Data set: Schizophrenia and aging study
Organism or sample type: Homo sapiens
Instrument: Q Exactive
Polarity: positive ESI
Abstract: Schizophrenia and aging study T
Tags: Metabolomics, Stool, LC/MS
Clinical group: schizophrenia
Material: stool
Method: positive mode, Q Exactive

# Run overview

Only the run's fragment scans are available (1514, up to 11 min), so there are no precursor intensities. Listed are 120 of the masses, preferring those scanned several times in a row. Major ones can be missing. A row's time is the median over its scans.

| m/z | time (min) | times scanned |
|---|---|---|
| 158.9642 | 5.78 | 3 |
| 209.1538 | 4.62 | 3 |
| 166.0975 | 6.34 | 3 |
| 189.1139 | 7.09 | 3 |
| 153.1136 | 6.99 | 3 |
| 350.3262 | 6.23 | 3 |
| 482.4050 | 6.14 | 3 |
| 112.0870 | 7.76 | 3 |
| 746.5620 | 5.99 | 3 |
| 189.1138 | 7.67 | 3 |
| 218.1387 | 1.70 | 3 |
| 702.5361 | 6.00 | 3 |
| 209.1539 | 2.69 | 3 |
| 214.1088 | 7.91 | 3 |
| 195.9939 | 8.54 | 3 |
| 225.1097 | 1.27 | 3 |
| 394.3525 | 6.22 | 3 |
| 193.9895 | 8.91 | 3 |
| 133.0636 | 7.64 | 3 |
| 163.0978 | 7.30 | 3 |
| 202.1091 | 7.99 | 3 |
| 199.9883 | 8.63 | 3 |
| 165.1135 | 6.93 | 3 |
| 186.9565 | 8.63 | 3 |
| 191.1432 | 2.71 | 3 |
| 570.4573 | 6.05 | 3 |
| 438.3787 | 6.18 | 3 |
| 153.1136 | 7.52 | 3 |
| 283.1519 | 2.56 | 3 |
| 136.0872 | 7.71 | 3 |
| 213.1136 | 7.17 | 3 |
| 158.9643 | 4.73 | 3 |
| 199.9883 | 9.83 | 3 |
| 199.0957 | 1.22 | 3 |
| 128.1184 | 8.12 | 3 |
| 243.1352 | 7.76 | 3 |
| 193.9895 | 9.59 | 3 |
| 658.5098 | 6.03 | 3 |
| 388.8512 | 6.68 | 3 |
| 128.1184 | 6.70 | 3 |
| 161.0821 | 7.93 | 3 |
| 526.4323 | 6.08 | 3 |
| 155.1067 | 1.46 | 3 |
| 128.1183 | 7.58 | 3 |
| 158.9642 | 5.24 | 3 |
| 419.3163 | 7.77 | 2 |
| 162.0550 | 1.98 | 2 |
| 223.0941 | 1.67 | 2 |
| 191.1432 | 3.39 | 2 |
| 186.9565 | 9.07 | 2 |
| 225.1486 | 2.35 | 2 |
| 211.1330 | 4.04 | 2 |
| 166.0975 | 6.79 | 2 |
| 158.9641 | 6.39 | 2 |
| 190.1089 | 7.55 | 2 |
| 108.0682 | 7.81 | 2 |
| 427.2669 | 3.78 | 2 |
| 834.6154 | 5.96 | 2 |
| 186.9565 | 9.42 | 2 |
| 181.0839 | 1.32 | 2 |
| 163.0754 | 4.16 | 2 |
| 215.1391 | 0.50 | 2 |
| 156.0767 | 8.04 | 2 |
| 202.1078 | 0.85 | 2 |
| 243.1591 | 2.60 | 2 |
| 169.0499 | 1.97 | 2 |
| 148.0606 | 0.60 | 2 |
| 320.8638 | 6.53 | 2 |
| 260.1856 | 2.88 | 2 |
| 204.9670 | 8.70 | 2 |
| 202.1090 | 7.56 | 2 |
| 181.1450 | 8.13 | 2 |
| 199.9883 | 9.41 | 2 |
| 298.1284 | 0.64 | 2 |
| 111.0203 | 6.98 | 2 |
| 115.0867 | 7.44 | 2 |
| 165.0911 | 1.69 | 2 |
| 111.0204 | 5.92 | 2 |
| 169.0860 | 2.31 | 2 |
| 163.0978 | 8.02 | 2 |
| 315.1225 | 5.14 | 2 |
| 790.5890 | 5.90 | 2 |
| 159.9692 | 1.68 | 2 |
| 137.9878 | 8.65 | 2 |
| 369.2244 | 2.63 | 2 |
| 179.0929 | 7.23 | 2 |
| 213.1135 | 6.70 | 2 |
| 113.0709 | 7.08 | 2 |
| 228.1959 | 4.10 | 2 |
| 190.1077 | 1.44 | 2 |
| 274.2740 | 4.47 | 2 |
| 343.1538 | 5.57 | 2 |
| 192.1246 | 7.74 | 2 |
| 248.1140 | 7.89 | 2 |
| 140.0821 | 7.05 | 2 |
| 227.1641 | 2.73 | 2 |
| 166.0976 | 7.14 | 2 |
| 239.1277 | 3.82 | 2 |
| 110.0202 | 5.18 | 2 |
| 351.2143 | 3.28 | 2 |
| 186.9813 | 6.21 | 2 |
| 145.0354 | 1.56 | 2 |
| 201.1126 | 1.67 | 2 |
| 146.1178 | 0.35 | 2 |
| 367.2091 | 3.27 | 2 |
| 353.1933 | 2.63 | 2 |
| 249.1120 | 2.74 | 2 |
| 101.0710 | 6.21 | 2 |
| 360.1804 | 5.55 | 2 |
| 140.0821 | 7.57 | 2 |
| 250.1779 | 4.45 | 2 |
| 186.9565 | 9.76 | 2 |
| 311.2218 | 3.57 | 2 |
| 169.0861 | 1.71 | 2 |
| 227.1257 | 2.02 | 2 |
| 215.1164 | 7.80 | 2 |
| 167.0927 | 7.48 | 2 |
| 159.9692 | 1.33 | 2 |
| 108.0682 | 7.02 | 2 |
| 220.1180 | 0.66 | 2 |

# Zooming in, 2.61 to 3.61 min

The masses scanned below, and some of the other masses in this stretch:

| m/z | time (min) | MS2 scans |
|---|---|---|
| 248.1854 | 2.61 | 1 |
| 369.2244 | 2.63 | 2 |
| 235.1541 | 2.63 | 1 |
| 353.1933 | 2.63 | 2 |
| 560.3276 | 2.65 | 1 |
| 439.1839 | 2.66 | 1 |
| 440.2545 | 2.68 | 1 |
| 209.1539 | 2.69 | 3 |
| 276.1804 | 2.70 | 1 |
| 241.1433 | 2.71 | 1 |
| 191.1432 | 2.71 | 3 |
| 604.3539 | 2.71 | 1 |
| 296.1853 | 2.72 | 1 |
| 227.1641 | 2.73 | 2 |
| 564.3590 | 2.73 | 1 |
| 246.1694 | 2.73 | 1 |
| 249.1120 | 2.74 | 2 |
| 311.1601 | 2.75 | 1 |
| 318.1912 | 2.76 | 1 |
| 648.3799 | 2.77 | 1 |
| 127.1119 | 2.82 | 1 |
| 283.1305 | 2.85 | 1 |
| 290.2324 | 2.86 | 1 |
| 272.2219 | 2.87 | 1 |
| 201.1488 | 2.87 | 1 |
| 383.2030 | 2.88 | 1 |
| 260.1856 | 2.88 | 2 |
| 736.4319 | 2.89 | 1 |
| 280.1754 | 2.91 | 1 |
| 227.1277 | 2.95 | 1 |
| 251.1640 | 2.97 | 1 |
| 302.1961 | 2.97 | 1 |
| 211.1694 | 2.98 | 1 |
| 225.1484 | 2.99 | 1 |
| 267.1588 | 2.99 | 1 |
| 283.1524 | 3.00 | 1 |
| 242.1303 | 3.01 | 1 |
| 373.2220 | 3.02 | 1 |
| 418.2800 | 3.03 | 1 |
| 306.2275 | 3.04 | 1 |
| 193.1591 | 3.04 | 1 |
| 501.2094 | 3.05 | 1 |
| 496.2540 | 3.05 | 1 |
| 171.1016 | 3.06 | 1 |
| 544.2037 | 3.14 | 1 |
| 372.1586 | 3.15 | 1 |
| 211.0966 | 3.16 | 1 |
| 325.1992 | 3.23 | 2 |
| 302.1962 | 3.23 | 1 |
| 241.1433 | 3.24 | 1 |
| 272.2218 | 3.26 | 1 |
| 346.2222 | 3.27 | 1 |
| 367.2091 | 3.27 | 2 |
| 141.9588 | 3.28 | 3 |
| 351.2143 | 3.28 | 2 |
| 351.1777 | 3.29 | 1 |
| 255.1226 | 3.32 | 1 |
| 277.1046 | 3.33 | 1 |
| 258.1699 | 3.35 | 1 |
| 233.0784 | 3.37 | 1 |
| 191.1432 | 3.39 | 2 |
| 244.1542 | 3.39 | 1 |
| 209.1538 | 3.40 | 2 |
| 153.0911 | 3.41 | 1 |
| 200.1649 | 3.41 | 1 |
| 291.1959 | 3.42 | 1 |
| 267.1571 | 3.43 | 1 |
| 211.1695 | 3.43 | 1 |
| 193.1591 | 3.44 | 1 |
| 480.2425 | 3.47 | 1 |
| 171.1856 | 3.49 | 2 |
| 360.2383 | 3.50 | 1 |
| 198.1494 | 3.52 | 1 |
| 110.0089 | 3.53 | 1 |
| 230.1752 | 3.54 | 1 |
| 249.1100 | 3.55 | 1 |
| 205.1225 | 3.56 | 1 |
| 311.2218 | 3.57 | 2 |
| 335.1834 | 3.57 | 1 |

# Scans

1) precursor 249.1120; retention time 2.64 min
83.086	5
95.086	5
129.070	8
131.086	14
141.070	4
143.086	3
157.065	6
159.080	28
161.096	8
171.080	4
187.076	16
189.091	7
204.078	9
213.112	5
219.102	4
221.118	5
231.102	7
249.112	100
Ion formula C14H17O4+; adduct and structure open. (p = 1.00).
Peaks:
249.112 C14H17O4+ precursor
231.102 C14H15O3+ loss of H2O
221.118 C13H17O3+ loss of CO
219.102 C13H15O3+ loss of CH2O
204.078 C12H12O3+•
189.091 C12H13O2+ loss of C2H4O2
187.076 C12H11O2+ loss of C2H6O2
171.080 C12H11O+ loss of C2H6O3
161.096 C11H13O+ loss of C3H4O3
159.080 C11H11O+ loss of C3H6O3
157.065 C11H9O+ loss of C3H8O3
143.086 C11H11+
141.070 C11H9+
131.086 C10H11+
129.070 C10H9+
95.086 C7H11+
83.086 C6H11+

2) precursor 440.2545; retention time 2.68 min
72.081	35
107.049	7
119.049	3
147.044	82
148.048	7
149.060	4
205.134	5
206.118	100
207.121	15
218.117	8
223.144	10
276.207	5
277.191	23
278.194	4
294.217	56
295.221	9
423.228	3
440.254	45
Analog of Dicoumaroyl Spermidine (O=C(C=Cc1ccc(O)cc1)NCCCCNCCCNC(=O)C=Cc1ccc(O)cc1); mass difference +2.0157, +H2. Likely C25H33N3O4, observed as [M+H]+. Most simply two more hydrogens (a reduced form), position undetermined. The scaffold is a hypothesis.
Peaks:
440.254 C25H34N3O4+ precursor
423.228 C25H31N2O4+ loss of NH3
294.217 C16H28N3O2+
277.191 C16H25N2O2+
276.207 C16H26N3O+
223.144 C12H19N2O2+
206.118 C12H16NO2+
205.134 C12H17N2O+
149.060 C9H9O2+
147.044 C9H7O2+
119.049 C8H7O+
72.081 C4H10N+

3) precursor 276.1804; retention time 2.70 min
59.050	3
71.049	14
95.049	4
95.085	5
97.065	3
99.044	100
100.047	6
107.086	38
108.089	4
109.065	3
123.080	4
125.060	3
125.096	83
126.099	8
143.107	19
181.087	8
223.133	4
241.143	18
Ion C13H26NO5+, likely [M+NH4]+ of C13H22O5; structure open. (p = 0.98).
Peaks:
241.143 C13H21O4+ loss of H2O + NH3
181.087 C10H13O3+
143.107 C8H15O2+
125.096 C8H13O+
123.080 C8H11O+
107.086 C8H11+
99.044 C5H7O2+
95.085 C7H11+
95.049 C6H7O+
71.049 C4H7O+

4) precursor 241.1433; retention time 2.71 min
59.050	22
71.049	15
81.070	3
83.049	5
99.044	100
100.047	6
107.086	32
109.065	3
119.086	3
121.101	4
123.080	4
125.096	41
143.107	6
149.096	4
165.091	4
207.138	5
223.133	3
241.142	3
Appears at about the same time as scan 3, and the two masses fit one molecule, C13H22O5, as [M+NH4]+ there and [M+H-H2O]+ here. So this ion is probably C13H21O4+.
Peaks:
241.142 C13H21O4+ precursor
149.096 C10H13O+ loss of C3H8O3
143.107 C8H15O2+ loss of C5H6O2
125.096 C8H13O+
107.086 C8H11+
99.044 C5H7O2+
83.049 C5H7O+
71.049 C4H7O+
59.050 C3H7O+

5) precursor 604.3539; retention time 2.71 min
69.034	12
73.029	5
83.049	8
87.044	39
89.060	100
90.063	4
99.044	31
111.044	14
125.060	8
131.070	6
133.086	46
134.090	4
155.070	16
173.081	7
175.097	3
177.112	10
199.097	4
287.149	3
Ion C26H54NO14+, likely [M+NH4]+ of C26H50O14; structure open. (p = 0.96).
Peaks:
177.112 C8H17O4+
173.081 C8H13O4+
155.070 C8H11O3+
133.086 C6H13O3+
131.070 C6H11O3+
125.060 C7H9O2+
111.044 C6H7O2+
99.044 C5H7O2+
89.060 C4H9O2+
87.044 C4H7O2+
83.049 C5H7O+
73.029 C3H5O2+
69.034 C4H5O+

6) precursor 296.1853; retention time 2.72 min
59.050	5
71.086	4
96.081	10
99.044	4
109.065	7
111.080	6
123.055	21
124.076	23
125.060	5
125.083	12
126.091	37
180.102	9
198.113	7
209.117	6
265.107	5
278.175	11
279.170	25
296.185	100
Ion formula C16H26NO4+; adduct and structure open. (p = 0.90).
Peaks:
296.185 C16H26NO4+ precursor
278.175 C16H24NO3+ loss of H2O
209.117 C12H17O3+ loss of C4H9NO
198.113 C10H16NO3+ loss of C6H10O
180.102 C10H14NO2+
126.091 C7H12NO+
124.076 C7H10NO+
111.080 C7H11O+
109.065 C7H9O+
99.044 C5H7O2+
96.081 C6H10N+
71.086 C5H11+
59.050 C3H7O+

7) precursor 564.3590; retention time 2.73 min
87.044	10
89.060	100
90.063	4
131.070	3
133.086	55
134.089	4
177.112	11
Neutral formula C24H50O13 ([M+NH4]+); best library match dodecaethylene glycol, SMILES OCCOCCOCCOCCOCCOCCOCCOCCOCCOCCOCCOCCO.
Peaks:
177.112 C8H17O4+ (piece *CCOCCOCCOCCO)
133.086 C6H13O3+ (piece *CCOCCOCCO)
131.070 C6H11O3+
89.060 C4H9O2+ (piece *CCOCCO)
87.044 C4H7O2+

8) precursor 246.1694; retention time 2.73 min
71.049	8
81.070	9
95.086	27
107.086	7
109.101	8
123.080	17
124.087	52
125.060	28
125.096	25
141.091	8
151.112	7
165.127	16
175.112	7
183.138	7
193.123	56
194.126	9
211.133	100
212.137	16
Ion C12H24NO4+, likely [M+NH4]+ of C12H20O4; structure open. (p = 0.98).
Peaks:
211.133 C12H19O3+ loss of H2O + NH3
193.123 C12H17O2+ loss of 2 H2O + NH3
183.138 C11H19O2+ loss of CH5NO2
175.112 C12H15O+
165.127 C11H17O+
151.112 C10H15O+
141.091 C8H13O2+
125.096 C8H13O+
125.060 C7H9O2+
123.080 C8H11O+
109.101 C8H13+
107.086 C8H11+
95.086 C7H11+
81.070 C6H9+
71.049 C4H7O+

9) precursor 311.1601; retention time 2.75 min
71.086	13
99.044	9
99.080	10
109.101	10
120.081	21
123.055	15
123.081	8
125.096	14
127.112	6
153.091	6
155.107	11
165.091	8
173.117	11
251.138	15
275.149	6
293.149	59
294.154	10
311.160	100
Ion formula probably C15H23N2O5+. This ion alone may not settle the call. (p = 0.60).
Peaks:
311.160 C15H23N2O5+ precursor
293.149 C15H21N2O4+ loss of H2O
251.138 C13H19N2O3+ loss of C2H4O2
173.117 C9H17O3+
165.091 C10H13O2+
155.107 C9H15O2+
153.091 C9H13O2+
127.112 C8H15O+
125.096 C8H13O+
123.081 C8H11O+
123.055 C6H7N2O+
120.081 C8H10N+
109.101 C8H13+
99.080 C6H11O+
99.044 C5H7O2+
71.086 C5H11+

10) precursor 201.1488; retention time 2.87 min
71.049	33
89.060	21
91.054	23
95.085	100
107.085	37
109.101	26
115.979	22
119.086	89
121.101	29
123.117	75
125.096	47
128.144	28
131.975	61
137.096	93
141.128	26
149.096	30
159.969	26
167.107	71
Ion formula C11H21O3+; adduct and structure open. (p = 0.99).
Peaks:
167.107 C10H15O2+
149.096 C10H13O+
141.128 C9H17O+ loss of C2H4O2
137.096 C9H13O+
125.096 C8H13O+ loss of C3H8O2
123.117 C9H15+ loss of C2H6O3
121.101 C9H13+
119.086 C9H11+
109.101 C8H13+ loss of C3H8O3
107.085 C8H11+
95.085 C7H11+
91.054 C7H7+
71.049 C4H7O+

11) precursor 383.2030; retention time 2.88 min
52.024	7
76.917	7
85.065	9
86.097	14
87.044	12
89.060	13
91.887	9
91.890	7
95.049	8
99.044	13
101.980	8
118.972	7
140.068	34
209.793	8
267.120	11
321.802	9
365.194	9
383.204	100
Fragments with one fitting formula: 99.044 C5H7O2+, 95.049 C6H7O+, 89.060 C4H9O2+, 87.044 C4H7O2+, 86.097 C5H12N+, 85.065 C5H9O+. Often a marker: 89.060 (polyethylene glycol unit), 86.097 (leucine or isoleucine immonium); isomers are possible.

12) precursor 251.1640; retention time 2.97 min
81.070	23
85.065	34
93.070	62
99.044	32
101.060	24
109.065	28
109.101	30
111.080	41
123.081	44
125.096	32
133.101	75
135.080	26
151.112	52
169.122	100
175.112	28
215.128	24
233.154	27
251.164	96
Ion formula C15H23O3+; adduct and structure open. (p = 1.00).
Peaks:
251.164 C15H23O3+ precursor
233.154 C15H21O2+ loss of H2O
175.112 C12H15O+ loss of C3H8O2
169.122 C10H17O2+ loss of C5H6O
151.112 C10H15O+
135.080 C9H11O+
133.101 C10H13+
125.096 C8H13O+
123.081 C8H11O+
111.080 C7H11O+
109.101 C8H13+
109.065 C7H9O+
101.060 C5H9O2+
99.044 C5H7O2+
93.070 C7H9+
85.065 C5H9O+
81.070 C6H9+

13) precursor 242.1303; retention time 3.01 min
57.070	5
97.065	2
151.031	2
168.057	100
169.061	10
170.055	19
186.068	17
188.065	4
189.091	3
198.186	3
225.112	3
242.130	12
Likely threo-Dihydrobupropion, CC(NC(C)(C)C)C(O)c1cccc(Cl)c1 (C13H20ClNO, [M+H]+). (p = 0.78).
Possible structures for C13H20ClNO [M+H]+ (probability):
threo-Dihydrobupropion, CC(NC(C)(C)C)C(O)c1cccc(Cl)c1: 0.78
CC(NC(C)(C)C)C(O)c1ccccc1Cl (in silico): 0.03
not listed: 0.19
Peaks:
242.130 C13H21ClNO+ precursor
186.068 C9H13ClNO+ (piece *NC(C)C(O)c1cccc(Cl)c1)
168.057 C9H11ClN+ loss of C4H10O
57.070 C4H9+ (piece *C(C)(C)C)

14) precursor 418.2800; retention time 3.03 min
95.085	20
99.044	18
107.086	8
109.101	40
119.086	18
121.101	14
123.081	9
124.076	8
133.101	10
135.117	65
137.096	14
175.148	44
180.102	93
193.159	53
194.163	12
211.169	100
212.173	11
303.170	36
Ion formula C21H40NO7+; adduct and structure open. (p = 0.93).
Peaks:
211.169 C13H23O2+
193.159 C13H21O+
180.102 C10H14NO2+
175.148 C13H19+
137.096 C9H13O+
135.117 C10H15+
133.101 C10H13+
123.081 C8H11O+
121.101 C9H13+
119.086 C9H11+
109.101 C8H13+
107.086 C8H11+
99.044 C5H7O2+
95.085 C7H11+

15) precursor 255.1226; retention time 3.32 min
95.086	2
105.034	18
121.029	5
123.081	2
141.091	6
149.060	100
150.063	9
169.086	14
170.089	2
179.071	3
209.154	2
Likely 2-[2-(2-hydroxyethoxy)ethoxy]ethyl benzoate, O=C(OCCOCCOCCO)c1ccccc1 (C13H18O5, [M+H]+). (p = 0.78). Class: Benzene and substituted derivatives.
Possible structures for C13H18O5 [M+H]+ (probability):
2-[2-(2-hydroxyethoxy)ethoxy]ethyl benzoate, O=C(OCCOCCOCCO)c1ccccc1: 0.78
not listed: 0.22
Peaks:
169.086 C9H13O3+ loss of C4H6O2
149.060 C9H9O2+ (piece *CCOC(=O)c1ccccc1)
141.091 C8H13O2+
121.029 C7H5O2+ (piece *OC(=O)c1ccccc1)
105.034 C7H5O+ benzoyl

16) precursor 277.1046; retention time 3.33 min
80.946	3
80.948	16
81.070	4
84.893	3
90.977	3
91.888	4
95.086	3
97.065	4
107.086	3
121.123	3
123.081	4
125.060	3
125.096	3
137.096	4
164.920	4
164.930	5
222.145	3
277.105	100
Comes out with scan 15, and together they fit one molecule, C13H18O5, as [M+H]+ there and [M+Na]+ here. Going by this scan only: Fragments with one fitting formula: 137.096 C9H13O+, 125.096 C8H13O+, 125.060 C7H9O2+, 123.081 C8H11O+, 107.086 C8H11+, 97.065 C6H9O+, 95.086 C7H11+, 81.070 C6H9+.

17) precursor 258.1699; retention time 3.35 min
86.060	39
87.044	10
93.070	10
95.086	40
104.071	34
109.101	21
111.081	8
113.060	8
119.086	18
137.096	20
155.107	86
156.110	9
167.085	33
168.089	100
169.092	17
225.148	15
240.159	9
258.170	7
Ion C13H24NO4+, likely [M+H]+ of C13H23NO4; structure open. (p = 0.83).
Peaks:
258.170 C13H24NO4+ precursor
240.159 C13H22NO3+ loss of H2O
155.107 C9H15O2+
137.096 C9H13O+
119.086 C9H11+
113.060 C6H9O2+
111.081 C7H11O+
109.101 C8H13+
104.071 C4H10NO2+
95.086 C7H11+
93.070 C7H9+
87.044 C4H7O2+
86.060 C4H8NO+

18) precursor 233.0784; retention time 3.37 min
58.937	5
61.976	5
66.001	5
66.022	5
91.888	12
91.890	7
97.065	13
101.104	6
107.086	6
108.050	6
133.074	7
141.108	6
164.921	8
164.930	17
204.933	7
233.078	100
Ion formula probably C11H14NaO4+. A better scan would help confirm this.

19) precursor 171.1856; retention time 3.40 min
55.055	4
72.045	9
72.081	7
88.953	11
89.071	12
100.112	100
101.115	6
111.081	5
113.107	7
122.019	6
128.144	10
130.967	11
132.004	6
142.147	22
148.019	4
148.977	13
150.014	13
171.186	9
Ion C10H23N2+, likely [M+H]+ of C10H22N2; structure open. (p = 0.86).
Possible structures for C10H22N2 [M+H]+ (probability):
N,N,N',N'-tetraethylethene-1,2-diamine, CCN(C=CN(CC)CC)CC: 0.17
not listed: 0.83
Peaks:
171.186 C10H23N2+ precursor
128.144 C8H18N+ loss of C2H5N
113.107 C6H13N2+ loss of C4H10
100.112 C6H14N+ loss of C4H9N
72.081 C4H10N+ loss of C6H13N

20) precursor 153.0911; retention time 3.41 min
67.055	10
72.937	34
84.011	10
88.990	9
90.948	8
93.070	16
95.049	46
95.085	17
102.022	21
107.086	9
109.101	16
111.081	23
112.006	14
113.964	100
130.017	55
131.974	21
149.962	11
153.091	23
Ion C9H13O2+, likely [M+H]+ of C9H12O2; structure open. Some main peaks are unassigned, so the spectrum may be mixed.

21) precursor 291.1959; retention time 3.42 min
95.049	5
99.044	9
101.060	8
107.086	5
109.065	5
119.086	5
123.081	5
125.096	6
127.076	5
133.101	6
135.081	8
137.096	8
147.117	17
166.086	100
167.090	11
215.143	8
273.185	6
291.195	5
Ion formula probably C18H27O3+. Some main peaks are unassigned, so the spectrum may be mixed.

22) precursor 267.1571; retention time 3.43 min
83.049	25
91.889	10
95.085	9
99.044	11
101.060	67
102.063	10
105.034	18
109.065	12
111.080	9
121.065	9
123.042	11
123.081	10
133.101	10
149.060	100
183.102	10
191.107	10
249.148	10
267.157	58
Ion formula probably C13H24NaO4+. This ion alone may not settle the call. (p = 0.60).
Peaks:
267.157 C13H24NaO4+ precursor
183.102 C10H15O3+
133.101 C10H13+
123.081 C8H11O+
123.042 C5H8NaO2+
121.065 C8H9O+
111.080 C7H11O+
109.065 C7H9O+
105.034 C7H5O+
101.060 C5H9O2+
99.044 C5H7O2+
95.085 C7H11+
83.049 C5H7O+

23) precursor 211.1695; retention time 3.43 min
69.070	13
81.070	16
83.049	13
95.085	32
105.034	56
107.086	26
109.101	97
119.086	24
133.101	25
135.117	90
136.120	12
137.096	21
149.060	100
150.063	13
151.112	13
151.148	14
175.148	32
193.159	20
Ion C13H23O2+, likely [M+H]+ of C13H22O2; structure open. (p = 0.98).
Peaks:
193.159 C13H21O+ loss of H2O
175.148 C13H19+ loss of 2 H2O
151.148 C11H19+ loss of C2H4O2
151.112 C10H15O+ loss of C3H8O
137.096 C9H13O+ loss of C4H10O
135.117 C10H15+ loss of C3H8O2
133.101 C10H13+
109.101 C8H13+
107.086 C8H11+
95.085 C7H11+
83.049 C5H7O+
81.070 C6H9+
69.070 C5H9+

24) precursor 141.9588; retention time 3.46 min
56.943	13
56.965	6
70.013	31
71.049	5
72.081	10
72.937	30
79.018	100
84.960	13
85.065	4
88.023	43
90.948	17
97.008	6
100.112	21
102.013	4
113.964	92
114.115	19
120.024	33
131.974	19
Reads as iron adduct ion (FeC3H4NO2+). (p = 0.97)

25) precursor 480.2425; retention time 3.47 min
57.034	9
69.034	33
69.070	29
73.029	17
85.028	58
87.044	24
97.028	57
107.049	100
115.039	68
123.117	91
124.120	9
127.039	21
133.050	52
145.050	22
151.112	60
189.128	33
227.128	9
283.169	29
Fragments with one fitting formula: 151.112 C10H15O+, 145.050 C6H9O4+, 133.050 C5H9O4+, 127.039 C6H7O3+, 123.117 C9H15+, 115.039 C5H7O3+, 107.049 C7H7O+, 97.028 C5H5O2+, 87.044 C4H7O2+, 85.028 C4H5O2+, 73.029 C3H5O2+, 69.070 C5H9+, 69.034 C4H5O+, 57.034 C3H5O+.

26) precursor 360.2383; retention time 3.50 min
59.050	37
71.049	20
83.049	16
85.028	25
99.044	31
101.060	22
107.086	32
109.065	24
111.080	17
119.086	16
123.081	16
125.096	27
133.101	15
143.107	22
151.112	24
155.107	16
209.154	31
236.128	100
Ion C18H34NO6+, likely [M+NH4]+ of C18H30O6; structure open. (p = 0.83).
Peaks:
209.154 C13H21O2+
155.107 C9H15O2+
151.112 C10H15O+
143.107 C8H15O2+
133.101 C10H13+
125.096 C8H13O+
123.081 C8H11O+
119.086 C9H11+
111.080 C7H11O+
109.065 C7H9O+
107.086 C8H11+
101.060 C5H9O2+
99.044 C5H7O2+
85.028 C4H5O2+
83.049 C5H7O+
71.049 C4H7O+
59.050 C3H7O+

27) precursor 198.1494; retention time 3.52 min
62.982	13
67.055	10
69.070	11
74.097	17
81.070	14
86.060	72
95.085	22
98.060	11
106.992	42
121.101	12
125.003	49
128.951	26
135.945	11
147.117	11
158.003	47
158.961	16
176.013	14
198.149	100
Fragments with one fitting formula: 121.101 C9H13+, 98.060 C5H8NO+, 95.085 C7H11+, 86.060 C4H8NO+, 81.070 C6H9+, 74.097 C4H12N+, 69.070 C5H9+, 67.055 C5H7+.

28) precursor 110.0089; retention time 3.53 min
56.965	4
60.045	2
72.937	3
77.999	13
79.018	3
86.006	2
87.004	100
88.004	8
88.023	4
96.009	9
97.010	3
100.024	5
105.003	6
Reads as magnesium adduct ion (MgC3H4NO2+). (p = 0.94)

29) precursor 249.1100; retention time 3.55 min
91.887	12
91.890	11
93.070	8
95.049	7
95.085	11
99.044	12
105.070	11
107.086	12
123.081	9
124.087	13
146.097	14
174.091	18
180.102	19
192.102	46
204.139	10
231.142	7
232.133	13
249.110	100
Ion formula C12H18NaO4+; adduct and structure open. A better scan would help confirm this.

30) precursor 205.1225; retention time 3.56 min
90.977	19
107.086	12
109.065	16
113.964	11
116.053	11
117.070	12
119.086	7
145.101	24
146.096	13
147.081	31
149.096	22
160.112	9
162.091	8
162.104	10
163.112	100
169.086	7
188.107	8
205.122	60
Ion formula C13H17O2+; adduct and structure open. (p = 0.99).
Peaks:
205.122 C13H17O2+ precursor
163.112 C11H15O+ loss of C2H2O
162.104 C11H14O+•
149.096 C10H13O+ loss of C3H4O
147.081 C10H11O+ loss of C3H6O
145.101 C11H13+ loss of C2H4O2
119.086 C9H11+ loss of C4H6O2
117.070 C9H9+ loss of C4H8O2
109.065 C7H9O+ loss of C6H8O
107.086 C8H11+ loss of C5H6O2

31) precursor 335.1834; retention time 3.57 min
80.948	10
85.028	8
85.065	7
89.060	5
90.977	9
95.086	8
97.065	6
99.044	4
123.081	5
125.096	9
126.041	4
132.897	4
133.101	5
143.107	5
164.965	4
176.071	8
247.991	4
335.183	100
Ion C17H28NaO5+, likely [M+Na]+ of C17H28O5; structure open. This ion alone may not settle the call. (p = 0.83).
Peaks:
335.183 C17H28NaO5+ precursor
143.107 C8H15O2+
133.101 C10H13+
125.096 C8H13O+
123.081 C8H11O+
99.044 C5H7O2+
97.065 C6H9O+
95.086 C7H11+
85.065 C5H9O+
85.028 C4H5O2+

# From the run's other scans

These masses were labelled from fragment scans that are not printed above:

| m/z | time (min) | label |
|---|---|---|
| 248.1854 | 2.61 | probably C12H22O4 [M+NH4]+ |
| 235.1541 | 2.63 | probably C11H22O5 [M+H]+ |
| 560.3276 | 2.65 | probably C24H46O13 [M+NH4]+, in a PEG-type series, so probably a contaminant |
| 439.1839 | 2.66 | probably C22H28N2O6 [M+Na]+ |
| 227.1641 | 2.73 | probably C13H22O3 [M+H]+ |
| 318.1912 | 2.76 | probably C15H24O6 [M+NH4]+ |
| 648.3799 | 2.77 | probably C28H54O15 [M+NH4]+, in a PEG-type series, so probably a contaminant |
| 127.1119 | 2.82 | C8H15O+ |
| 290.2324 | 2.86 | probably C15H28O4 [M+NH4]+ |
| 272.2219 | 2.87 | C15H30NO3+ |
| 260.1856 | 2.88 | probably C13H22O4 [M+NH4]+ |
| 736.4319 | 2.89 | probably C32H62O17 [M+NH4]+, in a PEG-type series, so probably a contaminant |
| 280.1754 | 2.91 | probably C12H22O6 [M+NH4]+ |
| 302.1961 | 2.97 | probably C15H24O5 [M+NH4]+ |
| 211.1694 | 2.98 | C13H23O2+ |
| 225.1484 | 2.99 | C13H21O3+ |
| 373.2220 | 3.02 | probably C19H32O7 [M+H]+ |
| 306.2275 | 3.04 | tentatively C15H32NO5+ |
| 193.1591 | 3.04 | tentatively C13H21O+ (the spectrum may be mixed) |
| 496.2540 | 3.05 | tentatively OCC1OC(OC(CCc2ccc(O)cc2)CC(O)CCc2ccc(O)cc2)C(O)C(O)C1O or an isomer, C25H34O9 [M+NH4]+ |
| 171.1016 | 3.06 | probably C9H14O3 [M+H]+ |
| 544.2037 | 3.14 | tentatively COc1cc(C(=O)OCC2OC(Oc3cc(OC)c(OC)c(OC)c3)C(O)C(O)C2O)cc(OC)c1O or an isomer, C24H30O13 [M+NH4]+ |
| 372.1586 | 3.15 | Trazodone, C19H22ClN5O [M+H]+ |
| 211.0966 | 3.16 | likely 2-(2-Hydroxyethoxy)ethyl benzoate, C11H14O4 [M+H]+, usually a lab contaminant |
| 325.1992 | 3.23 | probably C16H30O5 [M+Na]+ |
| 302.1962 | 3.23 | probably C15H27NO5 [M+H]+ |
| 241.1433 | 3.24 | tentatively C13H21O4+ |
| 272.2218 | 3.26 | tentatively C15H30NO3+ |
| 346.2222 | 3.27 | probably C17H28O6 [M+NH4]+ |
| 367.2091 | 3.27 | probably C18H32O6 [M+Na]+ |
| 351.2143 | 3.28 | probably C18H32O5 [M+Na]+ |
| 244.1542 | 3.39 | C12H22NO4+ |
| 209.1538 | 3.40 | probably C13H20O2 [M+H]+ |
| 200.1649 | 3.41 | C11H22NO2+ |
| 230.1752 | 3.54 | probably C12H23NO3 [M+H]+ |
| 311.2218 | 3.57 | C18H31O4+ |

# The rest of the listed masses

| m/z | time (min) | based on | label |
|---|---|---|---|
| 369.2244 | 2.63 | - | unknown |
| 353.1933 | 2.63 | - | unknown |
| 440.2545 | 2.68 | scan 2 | probably C25H33N3O4 [M+H]+ |
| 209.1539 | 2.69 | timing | probably [M+H-H2O]+ of the molecule that gives 227.1641 (C13H22O3) |
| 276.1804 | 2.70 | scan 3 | probably C13H22O5 [M+NH4]+ |
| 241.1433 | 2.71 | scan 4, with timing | probably [M+H-H2O]+ of the molecule that gives 276.1804 (C13H22O5) |
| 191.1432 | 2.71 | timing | probably [M+H-2H2O]+ of the molecule that gives 227.1641 (C13H22O3) |
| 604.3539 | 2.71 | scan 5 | probably C26H50O14 [M+NH4]+, in a PEG-type series, so probably a contaminant |
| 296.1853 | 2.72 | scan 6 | C16H26NO4+ |
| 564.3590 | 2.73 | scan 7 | putatively dodecaethylene glycol, C24H50O13 [M+NH4]+, usually a lab contaminant |
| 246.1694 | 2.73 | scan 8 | probably C12H20O4 [M+NH4]+ |
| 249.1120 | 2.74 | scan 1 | C14H17O4+ |
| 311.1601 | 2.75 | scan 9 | tentatively C15H23N2O5+ |
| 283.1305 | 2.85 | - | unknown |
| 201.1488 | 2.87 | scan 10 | C11H21O3+ |
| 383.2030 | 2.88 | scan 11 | unknown |
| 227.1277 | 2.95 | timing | probably [M+H-2H2O]+ of the molecule that gives 280.1754 (C12H22O6) |
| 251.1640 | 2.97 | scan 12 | C15H23O3+ |
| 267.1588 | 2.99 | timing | probably [M+H-H2O]+ of the molecule that gives 302.1961 (C15H24O5) |
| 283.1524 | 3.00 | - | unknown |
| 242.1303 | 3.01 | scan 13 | likely threo-Dihydrobupropion, C13H20ClNO [M+H]+ |
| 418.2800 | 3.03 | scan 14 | C21H40NO7+ |
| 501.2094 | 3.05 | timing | probably [M+Na]+ of the molecule that gives 496.2540 (C25H34O9) |
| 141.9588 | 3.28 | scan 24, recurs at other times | probably an iron adduct ion (perhaps background, or a peak's tail) |
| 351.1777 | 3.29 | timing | probably [M+Na]+ of the molecule that gives 346.2222 (C17H28O6) |
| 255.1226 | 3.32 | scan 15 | likely 2-[2-(2-hydroxyethoxy)ethoxy]ethyl benzoate, C13H18O5 [M+H]+, usually a lab contaminant |
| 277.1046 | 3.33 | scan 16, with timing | probably [M+Na]+ of the molecule that gives 255.1226 (likely 2-[2-(2-hydroxyethoxy)ethoxy]ethyl benzoate), usually a lab contaminant |
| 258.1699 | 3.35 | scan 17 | probably C13H23NO4 [M+H]+ |
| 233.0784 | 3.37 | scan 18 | tentatively C11H14NaO4+ |
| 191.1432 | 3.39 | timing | probably [M+H-H2O]+ of the molecule that gives 209.1538 (C13H20O2) |
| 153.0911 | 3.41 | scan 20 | probably C9H12O2 [M+H]+ (the spectrum may be mixed) |
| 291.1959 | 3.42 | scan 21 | tentatively C18H27O3+ (the spectrum may be mixed) |
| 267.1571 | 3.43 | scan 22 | tentatively C13H24NaO4+ |
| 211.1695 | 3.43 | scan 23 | probably C13H22O2 [M+H]+ |
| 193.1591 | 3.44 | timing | probably [M+H-H2O]+ of the molecule that gives 211.1695 (C13H22O2) |
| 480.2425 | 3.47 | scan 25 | unknown |
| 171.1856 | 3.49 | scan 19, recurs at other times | probably C10H22N2 [M+H]+ (perhaps background, or a peak's tail) |
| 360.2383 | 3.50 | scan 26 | probably C18H30O6 [M+NH4]+ |
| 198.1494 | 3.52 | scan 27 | unknown |
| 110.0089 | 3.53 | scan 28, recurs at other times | probably a magnesium adduct ion (perhaps background, or a peak's tail) |
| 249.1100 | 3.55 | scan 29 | probably C12H18NaO4+ |
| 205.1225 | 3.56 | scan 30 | C13H17O2+ |
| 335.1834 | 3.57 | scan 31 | probably C17H28O5 [M+Na]+ |

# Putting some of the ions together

- At 2.70 min, 2 masses probably come from one molecule, C13H22O5: 276.1804 [M+NH4]+ and 241.1433 [M+H-H2O]+.
- At 2.73 min, 3 masses probably come from one molecule, C13H22O3: 227.1641 [M+H]+, 209.1539 [M+H-H2O]+ and 191.1432 [M+H-2H2O]+.
- At 2.91 min, 2 masses probably come from one molecule, C12H22O6: 280.1754 [M+NH4]+ and 227.1277 [M+H-2H2O]+.
- At 2.97 min, 2 masses probably come from one molecule, C15H24O5: 302.1961 [M+NH4]+ and 267.1588 [M+H-H2O]+.
- At 3.05 min, 2 masses probably come from one molecule, tentatively OCC1OC(OC(CCc2ccc(O)cc2)CC(O)CCc2ccc(O)cc2)C(O)C(O)C1O or an isomer (C25H34O9): 496.2540 [M+NH4]+ and 501.2094 [M+Na]+.
- At 3.27 min, 2 masses probably come from one molecule, C17H28O6: 346.2222 [M+NH4]+ and 351.1777 [M+Na]+.
- At 3.32 min, 2 masses probably come from one molecule, likely 2-[2-(2-hydroxyethoxy)ethoxy]ethyl benzoate (C13H18O5), usually a lab contaminant: 255.1226 [M+H]+ and 277.1046 [M+Na]+.
- At 3.40 min, 2 masses probably come from one molecule, C13H20O2: 209.1538 [M+H]+ and 191.1432 [M+H-H2O]+.
- At 3.43 min, 2 masses probably come from one molecule, C13H22O2: 211.1695 [M+H]+ and 193.1591 [M+H-H2O]+.